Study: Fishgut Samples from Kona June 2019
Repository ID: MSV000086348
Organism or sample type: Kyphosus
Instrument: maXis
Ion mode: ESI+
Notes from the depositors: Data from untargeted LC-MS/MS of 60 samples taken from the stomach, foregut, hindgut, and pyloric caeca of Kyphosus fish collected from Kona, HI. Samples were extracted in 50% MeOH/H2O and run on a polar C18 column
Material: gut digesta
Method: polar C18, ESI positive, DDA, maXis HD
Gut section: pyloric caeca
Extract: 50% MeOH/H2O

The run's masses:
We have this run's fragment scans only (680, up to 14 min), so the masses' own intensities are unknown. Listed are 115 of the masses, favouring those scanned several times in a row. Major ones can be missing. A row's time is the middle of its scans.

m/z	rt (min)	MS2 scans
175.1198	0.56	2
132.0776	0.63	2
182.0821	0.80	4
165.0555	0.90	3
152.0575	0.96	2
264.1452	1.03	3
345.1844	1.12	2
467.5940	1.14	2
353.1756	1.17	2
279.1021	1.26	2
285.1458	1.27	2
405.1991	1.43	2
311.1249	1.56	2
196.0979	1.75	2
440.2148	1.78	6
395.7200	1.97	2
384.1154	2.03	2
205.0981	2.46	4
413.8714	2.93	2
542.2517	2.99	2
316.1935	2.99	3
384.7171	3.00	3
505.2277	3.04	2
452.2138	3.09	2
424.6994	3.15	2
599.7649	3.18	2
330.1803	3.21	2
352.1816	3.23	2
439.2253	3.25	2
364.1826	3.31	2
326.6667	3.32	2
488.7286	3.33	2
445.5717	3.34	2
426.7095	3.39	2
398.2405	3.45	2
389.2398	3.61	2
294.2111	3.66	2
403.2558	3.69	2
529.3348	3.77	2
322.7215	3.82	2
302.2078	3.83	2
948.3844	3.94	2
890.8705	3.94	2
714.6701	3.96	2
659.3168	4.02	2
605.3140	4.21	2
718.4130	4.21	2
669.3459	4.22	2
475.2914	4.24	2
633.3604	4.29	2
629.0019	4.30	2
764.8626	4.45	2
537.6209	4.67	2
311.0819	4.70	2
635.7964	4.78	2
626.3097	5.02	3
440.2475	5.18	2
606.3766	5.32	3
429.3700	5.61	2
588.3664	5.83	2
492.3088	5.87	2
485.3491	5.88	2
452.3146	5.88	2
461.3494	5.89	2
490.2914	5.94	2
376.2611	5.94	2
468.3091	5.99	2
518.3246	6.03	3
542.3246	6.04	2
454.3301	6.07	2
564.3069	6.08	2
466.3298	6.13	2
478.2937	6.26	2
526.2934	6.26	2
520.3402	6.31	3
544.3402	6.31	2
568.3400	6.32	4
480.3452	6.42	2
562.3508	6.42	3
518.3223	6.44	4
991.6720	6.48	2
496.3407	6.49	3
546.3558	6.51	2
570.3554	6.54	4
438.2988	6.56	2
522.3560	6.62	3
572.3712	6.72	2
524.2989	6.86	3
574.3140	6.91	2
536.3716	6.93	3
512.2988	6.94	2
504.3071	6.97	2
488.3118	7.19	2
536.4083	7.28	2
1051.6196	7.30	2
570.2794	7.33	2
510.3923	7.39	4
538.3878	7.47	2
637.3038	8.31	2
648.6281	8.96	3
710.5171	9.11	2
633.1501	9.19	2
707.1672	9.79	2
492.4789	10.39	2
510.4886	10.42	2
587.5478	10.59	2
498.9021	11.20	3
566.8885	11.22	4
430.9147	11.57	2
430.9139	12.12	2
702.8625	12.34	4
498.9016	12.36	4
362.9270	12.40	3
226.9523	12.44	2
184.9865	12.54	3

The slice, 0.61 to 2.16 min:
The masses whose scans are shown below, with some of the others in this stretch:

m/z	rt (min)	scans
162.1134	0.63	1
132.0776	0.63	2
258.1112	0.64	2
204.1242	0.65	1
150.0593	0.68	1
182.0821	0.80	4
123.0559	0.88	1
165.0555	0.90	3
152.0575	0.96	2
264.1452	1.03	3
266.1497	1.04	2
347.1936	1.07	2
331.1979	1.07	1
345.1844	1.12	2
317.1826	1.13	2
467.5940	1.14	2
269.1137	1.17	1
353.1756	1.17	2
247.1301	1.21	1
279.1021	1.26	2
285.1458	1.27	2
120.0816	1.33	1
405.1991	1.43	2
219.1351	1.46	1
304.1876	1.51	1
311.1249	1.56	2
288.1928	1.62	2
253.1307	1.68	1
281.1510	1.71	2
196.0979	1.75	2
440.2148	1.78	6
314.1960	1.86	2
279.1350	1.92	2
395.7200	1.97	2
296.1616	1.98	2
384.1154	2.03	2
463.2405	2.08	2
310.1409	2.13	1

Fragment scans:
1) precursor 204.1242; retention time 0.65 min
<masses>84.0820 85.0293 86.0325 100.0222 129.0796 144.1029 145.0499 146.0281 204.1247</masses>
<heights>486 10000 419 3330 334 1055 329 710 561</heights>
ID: The ion is C9H18NO4+. Estimated probability 1.00.
Peaks: 84.0820 = C5H10N+ loss of C4H8O4; 85.0293 = C4H5O2+ loss of C5H13NO2; 144.1029 = C7H14NO2+ loss of C2H4O2; 204.1247 = C9H18NO4+ precursor

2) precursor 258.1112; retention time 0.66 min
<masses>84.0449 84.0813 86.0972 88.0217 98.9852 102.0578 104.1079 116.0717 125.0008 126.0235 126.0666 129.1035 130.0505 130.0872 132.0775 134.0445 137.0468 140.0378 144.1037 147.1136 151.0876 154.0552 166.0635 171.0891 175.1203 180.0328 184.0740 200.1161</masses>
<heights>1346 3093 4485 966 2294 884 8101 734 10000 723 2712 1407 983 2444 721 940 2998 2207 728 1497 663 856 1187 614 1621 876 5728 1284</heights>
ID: Fragments with one fitting formula: 147.1136 C6H15N2O2+, 144.1037 C7H14NO2+, 130.0505 C5H8NO3+, 126.0666 C5H8N3O+, 116.0717 C5H10NO2+, 104.1079 C5H14NO+, 86.0972 C5H12N+, 84.0813 C5H10N+, 84.0449 C4H6NO+. Often a marker: 104.1079 (choline), 84.0813 (lysine or pipecolate immonium); isomers are possible. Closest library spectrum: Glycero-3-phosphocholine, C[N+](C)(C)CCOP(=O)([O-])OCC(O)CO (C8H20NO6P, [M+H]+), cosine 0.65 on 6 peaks; too weak to name it.

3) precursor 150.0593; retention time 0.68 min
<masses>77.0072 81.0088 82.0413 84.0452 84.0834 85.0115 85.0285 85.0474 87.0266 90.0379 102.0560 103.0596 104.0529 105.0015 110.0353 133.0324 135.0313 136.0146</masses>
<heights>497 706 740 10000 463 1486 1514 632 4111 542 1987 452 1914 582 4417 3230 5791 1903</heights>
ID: The ion is C5H12NO2S+. Estimated probability 1.00. Likely class: Carboxylic acids and derivatives.
Peaks: 84.0452 = C4H6NO+; 85.0115 = C4H5S+; 85.0285 = C4H5O2+; 87.0266 = C4H7S+ loss of CH5NO2; 90.0379 = C3H8NS+ loss of C2H4O2; 102.0560 = C4H8NO2+ loss of CH4S; 104.0529 = C4H10NS+ loss of CH2O2; 105.0015 = C3H5O2S+ loss of C2H7N; 133.0324 = C5H9O2S+ loss of NH3

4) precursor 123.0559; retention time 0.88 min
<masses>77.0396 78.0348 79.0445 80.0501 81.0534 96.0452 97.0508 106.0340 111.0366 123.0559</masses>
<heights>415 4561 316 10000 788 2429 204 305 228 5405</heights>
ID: Nicotinamide, NC(=O)c1cccnc1; C6H6N2O, [M+H]+. No standard was run. Estimated probability 0.91. Likely class: Pyridines and derivatives.
Ranked candidates for C6H6N2O [M+H]+: Nicotinamide, NC(=O)c1cccnc1: 91%; other: 9%
Peaks: 78.0348 = C5H4N+ loss of CH3NO; 80.0501 = C5H6N+ loss of HNCO; 96.0452 = C5H6NO+ loss of HCN; 123.0559 = C6H7N2O+ precursor

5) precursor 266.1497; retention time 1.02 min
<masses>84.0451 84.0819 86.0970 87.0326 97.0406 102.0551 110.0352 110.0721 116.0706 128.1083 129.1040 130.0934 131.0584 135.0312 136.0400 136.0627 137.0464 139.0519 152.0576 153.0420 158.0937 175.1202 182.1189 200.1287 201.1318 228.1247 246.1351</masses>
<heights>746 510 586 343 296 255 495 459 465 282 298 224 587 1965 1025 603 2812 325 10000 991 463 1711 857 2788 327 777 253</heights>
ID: Fragments with one fitting formula: 86.0970 C5H12N+, 84.0819 C5H10N+, 84.0451 C4H6NO+.

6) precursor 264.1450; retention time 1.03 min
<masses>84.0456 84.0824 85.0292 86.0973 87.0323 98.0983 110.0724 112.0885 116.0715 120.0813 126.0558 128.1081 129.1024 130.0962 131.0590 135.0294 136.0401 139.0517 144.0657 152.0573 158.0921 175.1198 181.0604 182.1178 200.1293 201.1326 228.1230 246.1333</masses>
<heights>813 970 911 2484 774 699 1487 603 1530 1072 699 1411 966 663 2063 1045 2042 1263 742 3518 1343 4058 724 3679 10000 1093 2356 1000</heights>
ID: C11H22NO6+; most likely C11H21NO6 as [M+H]+. No structure assigned. Estimated probability 0.89. Likely class: Carboxylic acids and derivatives.
Ranked candidates for C11H21NO6 [M+H]+: CC(C)CC(NCC(=O)C(O)C(O)CO)C(=O)O: 19%; CC(C)CC(NCC1(O)OCC(O)C1O)C(=O)O (in silico): 16%; other: 65%
Peaks: 84.0456 = C4H6NO+ loss of C7H16O5; 85.0292 = C4H5O2+ loss of C7H17NO4; 86.0973 = C5H12N+ loss of C6H10O6; 116.0715 = C5H10NO2+ loss of C6H12O4; 126.0558 = C6H8NO2+; 128.1081 = C7H14NO+ loss of C4H8O5; 135.0294 = C4H7O5+ loss of C7H15NO; 136.0401 = C7H6NO2+; 144.0657 = C6H10NO3+ loss of C5H12O3; 152.0573 = C4H10NO5+ loss of C7H12O; 182.1178 = C10H16NO2+; 200.1293 = C10H18NO3+ loss of CH2O2 + H2O

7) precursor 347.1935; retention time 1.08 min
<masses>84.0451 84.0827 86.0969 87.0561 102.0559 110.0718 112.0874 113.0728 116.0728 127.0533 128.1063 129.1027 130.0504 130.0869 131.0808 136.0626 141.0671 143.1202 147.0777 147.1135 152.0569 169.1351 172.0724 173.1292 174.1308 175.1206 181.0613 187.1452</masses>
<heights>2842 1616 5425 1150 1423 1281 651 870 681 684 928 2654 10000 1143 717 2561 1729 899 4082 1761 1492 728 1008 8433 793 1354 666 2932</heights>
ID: C14H27N4O6+; most likely C14H26N4O6 as [M+H]+. No structure assigned. Estimated probability 0.96.
Peaks: 84.0451 = C4H6NO+; 86.0969 = C5H12N+; 87.0561 = C3H7N2O+; 102.0559 = C4H8NO2+; 110.0718 = C5H8N3+; 112.0874 = C5H10N3+; 130.0504 = C5H8NO3+; 130.0869 = C6H12NO2+; 141.0671 = C6H9N2O2+; 147.0777 = C5H11N2O3+; 147.1135 = C6H15N2O2+; 152.0569 = C4H10NO5+ loss of C10H17N3O; 169.1351 = C9H17N2O+ loss of C5H10N2O5; 172.0724 = C6H10N3O3+ loss of C8H17NO3; 173.1292 = C8H17N2O2+ loss of C6H10N2O4; 175.1206 = C6H15N4O2+ loss of C8H12O4; 181.0613 = C8H9N2O3+; 187.1452 = C9H19N2O2+ loss of C5H8N2O4

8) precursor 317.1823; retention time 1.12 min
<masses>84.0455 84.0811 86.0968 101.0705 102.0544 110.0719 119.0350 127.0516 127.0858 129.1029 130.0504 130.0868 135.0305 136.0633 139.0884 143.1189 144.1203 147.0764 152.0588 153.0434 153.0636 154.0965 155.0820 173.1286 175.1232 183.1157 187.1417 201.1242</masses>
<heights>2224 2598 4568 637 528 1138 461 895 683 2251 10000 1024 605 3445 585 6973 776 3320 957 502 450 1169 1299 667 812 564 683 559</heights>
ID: C13H25N4O5+; most likely C13H24N4O5 as [M+H]+. No structure assigned. Estimated probability 0.99.
Ranked candidates for C13H24N4O5 [M+H]+: Gly-Ile-Gln, CCC(C)C(NC(=O)CN)C(=O)NC(CCC(N)=O)C(=O)O: 10%; Gly-Leu-Gln, CC(C)CC(NC(=O)CN)C(=O)NC(CCC(N)=O)C(=O)O: 8%; other: 82%
Peaks: 84.0455 = C4H6NO+; 84.0811 = C5H10N+; 86.0968 = C5H12N+; 110.0719 = C5H8N3+; 127.0516 = C5H7N2O2+ loss of C8H18N2O3; 130.0504 = C5H8NO3+ loss of C8H17N3O2; 130.0868 = C6H12NO2+ loss of C7H13N3O3; 136.0633 = C7H8N2O+•; 139.0884 = C7H11N2O+ loss of C6H14N2O4; 143.1189 = C7H15N2O+ loss of C6H10N2O4; 147.0764 = C5H11N2O3+ loss of C8H14N2O2; 155.0820 = C7H11N2O2+ loss of C6H14N2O3; 173.1286 = C8H17N2O2+ loss of C5H8N2O3; 175.1232 = C11H15N2+; 201.1242 = C9H17N2O3+ loss of C4H8N2O2

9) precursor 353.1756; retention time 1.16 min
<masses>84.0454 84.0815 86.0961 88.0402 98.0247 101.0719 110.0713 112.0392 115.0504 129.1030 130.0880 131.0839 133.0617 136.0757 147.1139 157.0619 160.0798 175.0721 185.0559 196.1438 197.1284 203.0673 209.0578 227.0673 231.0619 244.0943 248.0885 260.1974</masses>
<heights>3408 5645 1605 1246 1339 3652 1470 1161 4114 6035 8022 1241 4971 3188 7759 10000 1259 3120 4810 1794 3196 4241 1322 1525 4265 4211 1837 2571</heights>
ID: Fragments with one fitting formula: 130.0880 C6H12NO2+, 115.0504 C4H7N2O2+, 112.0392 C5H6NO2+, 110.0713 C5H8N3+, 101.0719 C4H9N2O+, 98.0247 C4H4NO2+, 88.0402 C3H6NO2+, 86.0961 C5H12N+, 84.0815 C5H10N+, 84.0454 C4H6NO+. Often a marker: 86.0961 (leucine or isoleucine immonium), 84.0815 (lysine or pipecolate immonium), 84.0454 (glutamate or glutamine fragment); isomers are possible.

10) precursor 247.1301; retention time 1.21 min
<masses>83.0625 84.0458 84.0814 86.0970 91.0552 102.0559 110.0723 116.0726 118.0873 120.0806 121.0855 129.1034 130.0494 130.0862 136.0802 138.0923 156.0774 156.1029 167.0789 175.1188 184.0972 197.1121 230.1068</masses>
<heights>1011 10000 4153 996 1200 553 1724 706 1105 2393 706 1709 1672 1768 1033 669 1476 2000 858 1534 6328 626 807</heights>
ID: C10H19N2O5+; most likely C10H18N2O5 as [M+H]+. No structure assigned. Estimated probability 0.96. Likely class: Carboxylic acids and derivatives.
Ranked candidates for C10H18N2O5 [M+H]+: gamma-glutamylvaline, CC(C)C(NC(=O)CCC(N)C(=O)O)C(=O)O: 45%; 2-amino-5-[[(1S)-1-carboxybutyl]amino]-5-oxopentanoic acid, CCCC(NC(=O)CCC(N)C(=O)O)C(=O)O: 5%; other: 50%
Peaks: 84.0458 = C4H6NO+ loss of C6H13NO4; 84.0814 = C5H10N+ loss of C5H9NO5; 86.0970 = C5H12N+ loss of C5H7NO5; 91.0552 = C7H7+; 102.0559 = C4H8NO2+ loss of C6H11NO3; 118.0873 = C5H12NO2+ loss of C5H7NO3; 130.0862 = C6H12NO2+ loss of C4H7NO3; 138.0923 = C8H12NO+ loss of C2H7NO4; 156.1029 = C8H14NO2+ loss of C2H5NO3; 184.0972 = C9H14NO3+ loss of CH5NO2

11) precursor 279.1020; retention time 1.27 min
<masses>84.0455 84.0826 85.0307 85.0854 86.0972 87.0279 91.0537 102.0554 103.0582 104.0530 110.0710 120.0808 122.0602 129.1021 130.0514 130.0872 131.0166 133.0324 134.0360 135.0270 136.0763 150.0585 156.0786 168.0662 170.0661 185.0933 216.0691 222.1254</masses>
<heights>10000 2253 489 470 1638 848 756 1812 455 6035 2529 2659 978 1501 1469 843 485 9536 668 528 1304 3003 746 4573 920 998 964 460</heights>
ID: Level 3: C10H18N2O5S | [M+H]+ | gamma-Glutamylmethionine or isomer | CSCCC(NC(=O)CCC(N)C(=O)O)C(=O)O. Belongs to Organic acids and derivatives > Carboxylic acids and derivatives.
Peaks: 84.0455 = C4H6NO+ loss of C6H13NO4S; 102.0554 = C4H8NO2+ loss of C6H11NO3S; 104.0530 = C4H10NS+ loss of C6H9NO5; 122.0602 = C7H8NO+; 130.0514 = C5H8NO3+ loss of C5H11NO2S; 131.0166 = C5H7O2S+ loss of C5H12N2O3; 133.0324 = C5H9O2S+ loss of C5H10N2O3; 150.0585 = C5H12NO2S+ loss of C5H7NO3; 168.0662 = C8H10NO3+; 216.0691 = C9H14NO3S+ loss of CH5NO2

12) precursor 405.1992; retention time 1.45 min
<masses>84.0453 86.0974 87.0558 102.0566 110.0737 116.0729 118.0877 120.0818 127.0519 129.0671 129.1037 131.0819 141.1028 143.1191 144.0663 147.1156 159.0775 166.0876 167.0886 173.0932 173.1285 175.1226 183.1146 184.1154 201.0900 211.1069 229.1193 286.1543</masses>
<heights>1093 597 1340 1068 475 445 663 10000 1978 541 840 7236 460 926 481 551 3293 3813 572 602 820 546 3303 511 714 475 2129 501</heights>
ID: Fragments with one fitting formula: 143.1191 C7H15N2O+, 131.0819 C5H11N2O2+, 118.0877 C5H12NO2+, 102.0566 C4H8NO2+, 87.0558 C3H7N2O+, 86.0974 C5H12N+, 84.0453 C4H6NO+. Tentative formulas, best first: C16H29N4O8+ 0.11.

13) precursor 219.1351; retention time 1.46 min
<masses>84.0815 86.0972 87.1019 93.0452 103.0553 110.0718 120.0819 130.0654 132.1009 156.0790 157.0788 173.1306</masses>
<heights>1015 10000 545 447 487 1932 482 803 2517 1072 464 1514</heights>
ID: C9H19N2O4+; most likely C9H18N2O4 as [M+H]+. No structure assigned. Estimated probability 0.96. Likely class: Carboxylic acids and derivatives.
Peaks: 84.0815 = C5H10N+ loss of C4H9NO4; 86.0972 = C5H12N+ loss of C4H7NO4; 93.0452 = C5H5N2+; 103.0553 = C8H7+; 130.0654 = C9H8N+; 173.1306 = C8H17N2O2+ loss of CH2O2

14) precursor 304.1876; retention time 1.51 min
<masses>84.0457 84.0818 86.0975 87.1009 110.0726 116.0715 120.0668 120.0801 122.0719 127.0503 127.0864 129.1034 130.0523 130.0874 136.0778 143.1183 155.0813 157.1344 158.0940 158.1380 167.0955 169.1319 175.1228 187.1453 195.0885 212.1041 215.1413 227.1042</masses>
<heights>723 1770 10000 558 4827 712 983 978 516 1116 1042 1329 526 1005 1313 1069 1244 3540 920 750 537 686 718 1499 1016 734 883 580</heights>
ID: C13H26N3O5+; most likely C13H25N3O5 as [M+H]+. No structure assigned. Estimated probability 0.95. Likely class: Polypeptides.
Ranked candidates for C13H25N3O5 [M+H]+: Ala-Ile-Thr, CCC(C)C(NC(=O)C(C)N)C(=O)NC(C(=O)O)C(C)O: 7%; Ala-Leu-Thr, CC(C)CC(NC(=O)C(C)N)C(=O)NC(C(=O)O)C(C)O: 5%; other: 88%
Peaks: 84.0457 = C4H6NO+; 84.0818 = C5H10N+; 86.0975 = C5H12N+; 110.0726 = C5H8N3+ loss of C8H18O5; 116.0715 = C5H10NO2+ loss of C8H16N2O3; 122.0719 = C6H8N3+; 127.0503 = C5H7N2O2+ loss of C8H19NO3; 130.0874 = C6H12NO2+ loss of C7H14N2O3; 143.1183 = C7H15N2O+ loss of C6H11NO4; 157.1344 = C8H17N2O+ loss of C5H9NO4; 158.0940 = C6H12N3O2+ loss of C7H14O3; 187.1453 = C9H19N2O2+ loss of C4H7NO3; 215.1413 = C10H19N2O3+ loss of C3H7NO2; 227.1042 = C10H15N2O4+

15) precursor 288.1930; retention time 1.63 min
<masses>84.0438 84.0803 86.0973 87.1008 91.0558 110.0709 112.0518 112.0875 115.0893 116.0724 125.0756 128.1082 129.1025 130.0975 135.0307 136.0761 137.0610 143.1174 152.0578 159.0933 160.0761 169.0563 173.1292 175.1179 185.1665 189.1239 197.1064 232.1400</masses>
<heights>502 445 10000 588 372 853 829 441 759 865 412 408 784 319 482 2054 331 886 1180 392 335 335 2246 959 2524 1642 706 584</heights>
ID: C13H26N3O4+; most likely C13H25N3O4 as [M+H]+. No structure assigned. Estimated probability 0.86. Likely class: Carboxylic acids and derivatives.
Ranked candidates for C13H25N3O4 [M+H]+: Leu-Gly-Val, CC(C)CC(N)C(=O)NCC(=O)NC(C(=O)O)C(C)C: 5%; Gly-Ile-Val, CCC(C)C(NC(=O)CN)C(=O)NC(C(=O)O)C(C)C: 5%; other: 90%
Peaks: 84.0803 = C5H10N+; 86.0973 = C5H12N+; 112.0518 = C4H6N3O+ loss of C9H20O3; 112.0875 = C5H10N3+ loss of C8H16O4; 128.1082 = C7H14NO+ loss of C6H12N2O3; 173.1292 = C8H17N2O2+ loss of C5H9NO2; 185.1665 = C10H21N2O+ loss of C3H5NO3; 189.1239 = C8H17N2O3+ loss of C5H9NO

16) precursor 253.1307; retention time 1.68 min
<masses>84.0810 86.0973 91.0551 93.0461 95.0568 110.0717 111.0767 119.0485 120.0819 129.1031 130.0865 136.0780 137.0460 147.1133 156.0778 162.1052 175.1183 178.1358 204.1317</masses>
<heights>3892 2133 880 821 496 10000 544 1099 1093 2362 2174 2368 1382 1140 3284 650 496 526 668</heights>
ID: C11H17N4O3+; most likely C11H16N4O3 as [M+H]+. No structure assigned. Estimated probability 0.92. Likely class: Carboxylic acids and derivatives.
Ranked candidates for C11H16N4O3 [M+H]+: Histidylproline, NC(Cc1c[nH]cn1)C(=O)N1CCCC1C(=O)O: 38%; Pro-His, O=C(O)C(Cc1cnc[nH]1)NC(=O)C1CCCN1: 13%; other: 49%
Peaks: 84.0810 = C5H10N+ loss of C6H7N3O3; 86.0973 = C5H12N+ loss of C6H5N3O3; 91.0551 = C7H7+ loss of C4H10N4O3; 93.0461 = C5H5N2+ loss of C6H12N2O3; 110.0717 = C5H8N3+ loss of C6H9NO3; 119.0485 = C6H5N3+•; 130.0865 = C6H12NO2+ loss of C5H5N3O; 137.0460 = C5H5N4O+ loss of C6H12O2; 156.0778 = C6H10N3O2+ loss of C5H7NO; 178.1358 = C10H16N3+ loss of CHNO3

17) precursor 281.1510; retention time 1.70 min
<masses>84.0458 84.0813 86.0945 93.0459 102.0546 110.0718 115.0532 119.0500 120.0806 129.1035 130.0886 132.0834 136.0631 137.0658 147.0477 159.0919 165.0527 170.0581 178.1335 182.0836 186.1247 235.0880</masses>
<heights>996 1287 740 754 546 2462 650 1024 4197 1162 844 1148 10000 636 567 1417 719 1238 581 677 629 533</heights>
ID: Best ion formula, uncertain: C14H21N2O4+. Estimated probability 0.54.
Ranked candidates for C14H20N2O4 [M+H]+: 2-(5-aminopentanoylamino)-3-(4-hydroxyphenyl)propanoic acid, NCCCCC(=O)NC(Cc1ccc(O)cc1)C(=O)O: 27%; Val-Tyr, CC(C)C(N)C(=O)NC(Cc1ccc(O)cc1)C(=O)O: 6%; other: 67%
Peaks: 84.0458 = C4H6NO+ loss of C10H15NO3; 84.0813 = C5H10N+ loss of C9H11NO4; 93.0459 = C5H5N2+ loss of C9H16O4; 102.0546 = C4H8NO2+ loss of C10H13NO2; 119.0500 = C8H7O+ loss of C6H14N2O3; 136.0631 = C7H8N2O+•; 159.0919 = C10H11N2+ loss of C4H10O4; 170.0581 = C8H10O4+•

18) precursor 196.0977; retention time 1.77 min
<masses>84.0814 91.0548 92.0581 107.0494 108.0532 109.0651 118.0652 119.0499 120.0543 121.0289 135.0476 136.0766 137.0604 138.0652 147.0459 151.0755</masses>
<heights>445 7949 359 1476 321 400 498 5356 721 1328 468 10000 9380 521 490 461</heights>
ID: C10H13NO3, seen as [M+H]+. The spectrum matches Tyrosine methyl ester, COC(=O)C(N)Cc1ccc(O)cc1 (MSI level 2). Belongs to Organic acids and derivatives / Carboxylic acids and derivatives.
Peaks: 91.0548 = C7H7+ benzyl/tropylium; 107.0494 = C7H7O+ hydroxybenzyl; 109.0651 = C7H9O+ from *Cc1ccc(O)cc1; 118.0652 = C8H8N+ loss of C2H6O3; 119.0499 = C8H7O+ loss of C2H7NO2; 121.0289 = C7H5O2+ loss of C3H9NO; 137.0604 = C8H9O2+ loss of C2H5NO; 147.0459 = C9H7O2+; 151.0755 = C9H11O2+ loss of CH3NO

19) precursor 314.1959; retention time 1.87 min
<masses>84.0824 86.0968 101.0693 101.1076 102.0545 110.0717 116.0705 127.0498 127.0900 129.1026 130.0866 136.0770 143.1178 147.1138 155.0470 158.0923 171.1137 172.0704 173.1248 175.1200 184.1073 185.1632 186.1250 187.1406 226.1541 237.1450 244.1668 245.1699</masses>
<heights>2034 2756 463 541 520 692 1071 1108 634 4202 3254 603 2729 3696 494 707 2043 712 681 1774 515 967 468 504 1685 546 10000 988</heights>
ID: Fragments with one fitting formula: 116.0705 C5H10NO2+, 110.0717 C5H8N3+, 101.1076 C5H13N2+, 86.0968 C5H12N+. Often a marker: 86.0968 (leucine or isoleucine immonium); isomers are possible.

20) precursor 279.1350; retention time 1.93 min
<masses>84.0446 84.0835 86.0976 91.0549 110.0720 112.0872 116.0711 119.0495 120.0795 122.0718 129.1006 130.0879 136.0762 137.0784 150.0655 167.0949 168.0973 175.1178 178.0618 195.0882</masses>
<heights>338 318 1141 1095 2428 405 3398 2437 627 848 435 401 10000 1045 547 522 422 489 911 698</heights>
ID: C14H18N2O4, [M+H]+: tyrosyl-proline or an isomer (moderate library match). NC(Cc1ccc(O)cc1)C(=O)N1CCCC1C(=O)O. (Organic acids and derivatives / Carboxylic acids and derivatives).
Peaks: 84.0446 = C4H6NO+ loss of C10H13NO3; 86.0976 = C5H12N+ loss of C9H7NO4; 91.0549 = C7H7+ loss of C7H12N2O4; 116.0711 = C5H10NO2+ loss of C9H9NO2; 119.0495 = C8H7O+ loss of C6H12N2O3

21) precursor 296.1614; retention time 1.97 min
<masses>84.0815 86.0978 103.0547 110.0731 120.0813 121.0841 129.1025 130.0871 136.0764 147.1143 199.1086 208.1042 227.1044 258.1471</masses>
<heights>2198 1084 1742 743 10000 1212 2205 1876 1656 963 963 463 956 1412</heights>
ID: Comes out with scan 20, and together they fit one molecule, C14H18N2O4, as [M+H]+ there and [M+NH4]+ here. So this ion is probably C14H22N3O4+.
Peaks: 84.0815 = C5H10N+; 86.0978 = C5H12N+; 103.0547 = C8H7+ loss of C6H15N3O4; 130.0871 = C6H12NO2+ loss of C8H10N2O2; 147.1143 = C6H15N2O2+ loss of C8H7NO2; 199.1086 = C9H15N2O3+ loss of C5H7NO; 227.1044 = C10H15N2O4+ loss of C4H7N; 258.1471 = C11H20N3O4+ loss of C3H2

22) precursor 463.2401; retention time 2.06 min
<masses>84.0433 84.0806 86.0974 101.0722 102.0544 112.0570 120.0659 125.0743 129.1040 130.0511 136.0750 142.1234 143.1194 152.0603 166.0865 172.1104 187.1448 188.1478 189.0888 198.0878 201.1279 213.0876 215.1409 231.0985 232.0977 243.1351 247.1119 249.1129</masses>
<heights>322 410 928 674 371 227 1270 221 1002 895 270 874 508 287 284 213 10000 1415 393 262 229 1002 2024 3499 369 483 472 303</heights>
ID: The ion is C19H35N4O9+. Estimated probability 1.00. Likely class: Polypeptides.
Peaks: 84.0806 = C5H10N+; 86.0974 = C5H12N+; 101.0722 = C4H9N2O+; 130.0511 = C5H8NO3+; 142.1234 = C8H16NO+; 143.1194 = C7H15N2O+; 187.1448 = C9H19N2O2+; 213.0876 = C9H13N2O4+; 215.1409 = C10H19N2O3+; 231.0985 = C9H15N2O5+; 243.1351 = C11H19N2O4+

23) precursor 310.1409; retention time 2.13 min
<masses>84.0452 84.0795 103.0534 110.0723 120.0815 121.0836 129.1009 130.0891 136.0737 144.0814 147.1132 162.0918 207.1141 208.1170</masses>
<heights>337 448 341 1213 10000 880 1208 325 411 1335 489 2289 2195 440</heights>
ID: Likely Ser-Phe-Gly, NC(CO)C(=O)NC(Cc1ccccc1)C(=O)NCC(=O)O or a close isomer (C14H19N3O5, [M+H]+). Estimated probability 0.74. Likely class: Polypeptides.
Peaks: 110.0723 = C5H8N3+; 144.0814 = C10H10N+ loss of C4H10N2O5; 147.1132 = C6H15N2O2+ loss of C8H5NO3; 162.0918 = C10H12NO+ loss of C4H8N2O4; 207.1141 = C11H15N2O2+ loss of C3H5NO3

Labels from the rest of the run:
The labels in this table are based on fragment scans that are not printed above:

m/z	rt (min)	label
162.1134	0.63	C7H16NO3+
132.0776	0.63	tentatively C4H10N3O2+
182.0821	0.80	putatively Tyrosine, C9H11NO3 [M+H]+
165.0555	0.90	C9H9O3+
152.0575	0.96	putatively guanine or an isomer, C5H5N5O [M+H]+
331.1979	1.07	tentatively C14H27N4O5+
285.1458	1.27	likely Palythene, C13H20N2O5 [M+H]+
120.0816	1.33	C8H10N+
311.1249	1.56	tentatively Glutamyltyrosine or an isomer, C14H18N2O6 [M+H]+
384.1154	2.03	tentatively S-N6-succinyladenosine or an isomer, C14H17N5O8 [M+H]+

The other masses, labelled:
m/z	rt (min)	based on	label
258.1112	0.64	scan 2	unknown
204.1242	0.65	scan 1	C9H18NO4+
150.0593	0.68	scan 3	C5H12NO2S+
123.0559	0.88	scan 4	Nicotinamide, C6H6N2O [M+H]+
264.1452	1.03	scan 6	probably C11H21NO6 [M+H]+
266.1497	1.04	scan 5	unknown
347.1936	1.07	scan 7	probably C14H26N4O6 [M+H]+
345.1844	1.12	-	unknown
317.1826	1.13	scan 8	probably C13H24N4O5 [M+H]+
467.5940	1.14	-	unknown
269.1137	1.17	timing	probably [M+Na]+ of the molecule that gives 247.1301 (C10H18N2O5)
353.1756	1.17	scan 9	unknown
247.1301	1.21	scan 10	probably C10H18N2O5 [M+H]+
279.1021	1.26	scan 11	tentatively gamma-Glutamylmethionine or an isomer, C10H18N2O5S [M+H]+
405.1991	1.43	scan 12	unknown
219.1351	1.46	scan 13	probably C9H18N2O4 [M+H]+
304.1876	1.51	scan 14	probably C13H25N3O5 [M+H]+
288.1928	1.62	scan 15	probably C13H25N3O4 [M+H]+
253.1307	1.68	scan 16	probably C11H16N4O3 [M+H]+
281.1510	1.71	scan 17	tentatively C14H21N2O4+
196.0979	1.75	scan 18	putatively Tyrosine methyl ester, C10H13NO3 [M+H]+
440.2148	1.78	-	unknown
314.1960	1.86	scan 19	unknown
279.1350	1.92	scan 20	tentatively tyrosyl-proline or an isomer, C14H18N2O4 [M+H]+
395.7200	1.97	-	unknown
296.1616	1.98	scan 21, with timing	probably [M+NH4]+ of the molecule that gives 279.1350 (tentatively tyrosyl-proline or an isomer)
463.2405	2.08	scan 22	C19H35N4O9+
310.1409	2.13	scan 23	likely Ser-Phe-Gly or an isomer, C14H19N3O5 [M+H]+

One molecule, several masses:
- At 1.21 min, 2 masses probably come from one molecule, C10H18N2O5: 247.1301 [M+H]+ and 269.1137 [M+Na]+.
- At 1.92 min, 2 masses probably come from one molecule, tentatively tyrosyl-proline or an isomer (C14H18N2O4): 279.1350 [M+H]+ and 296.1616 [M+NH4]+.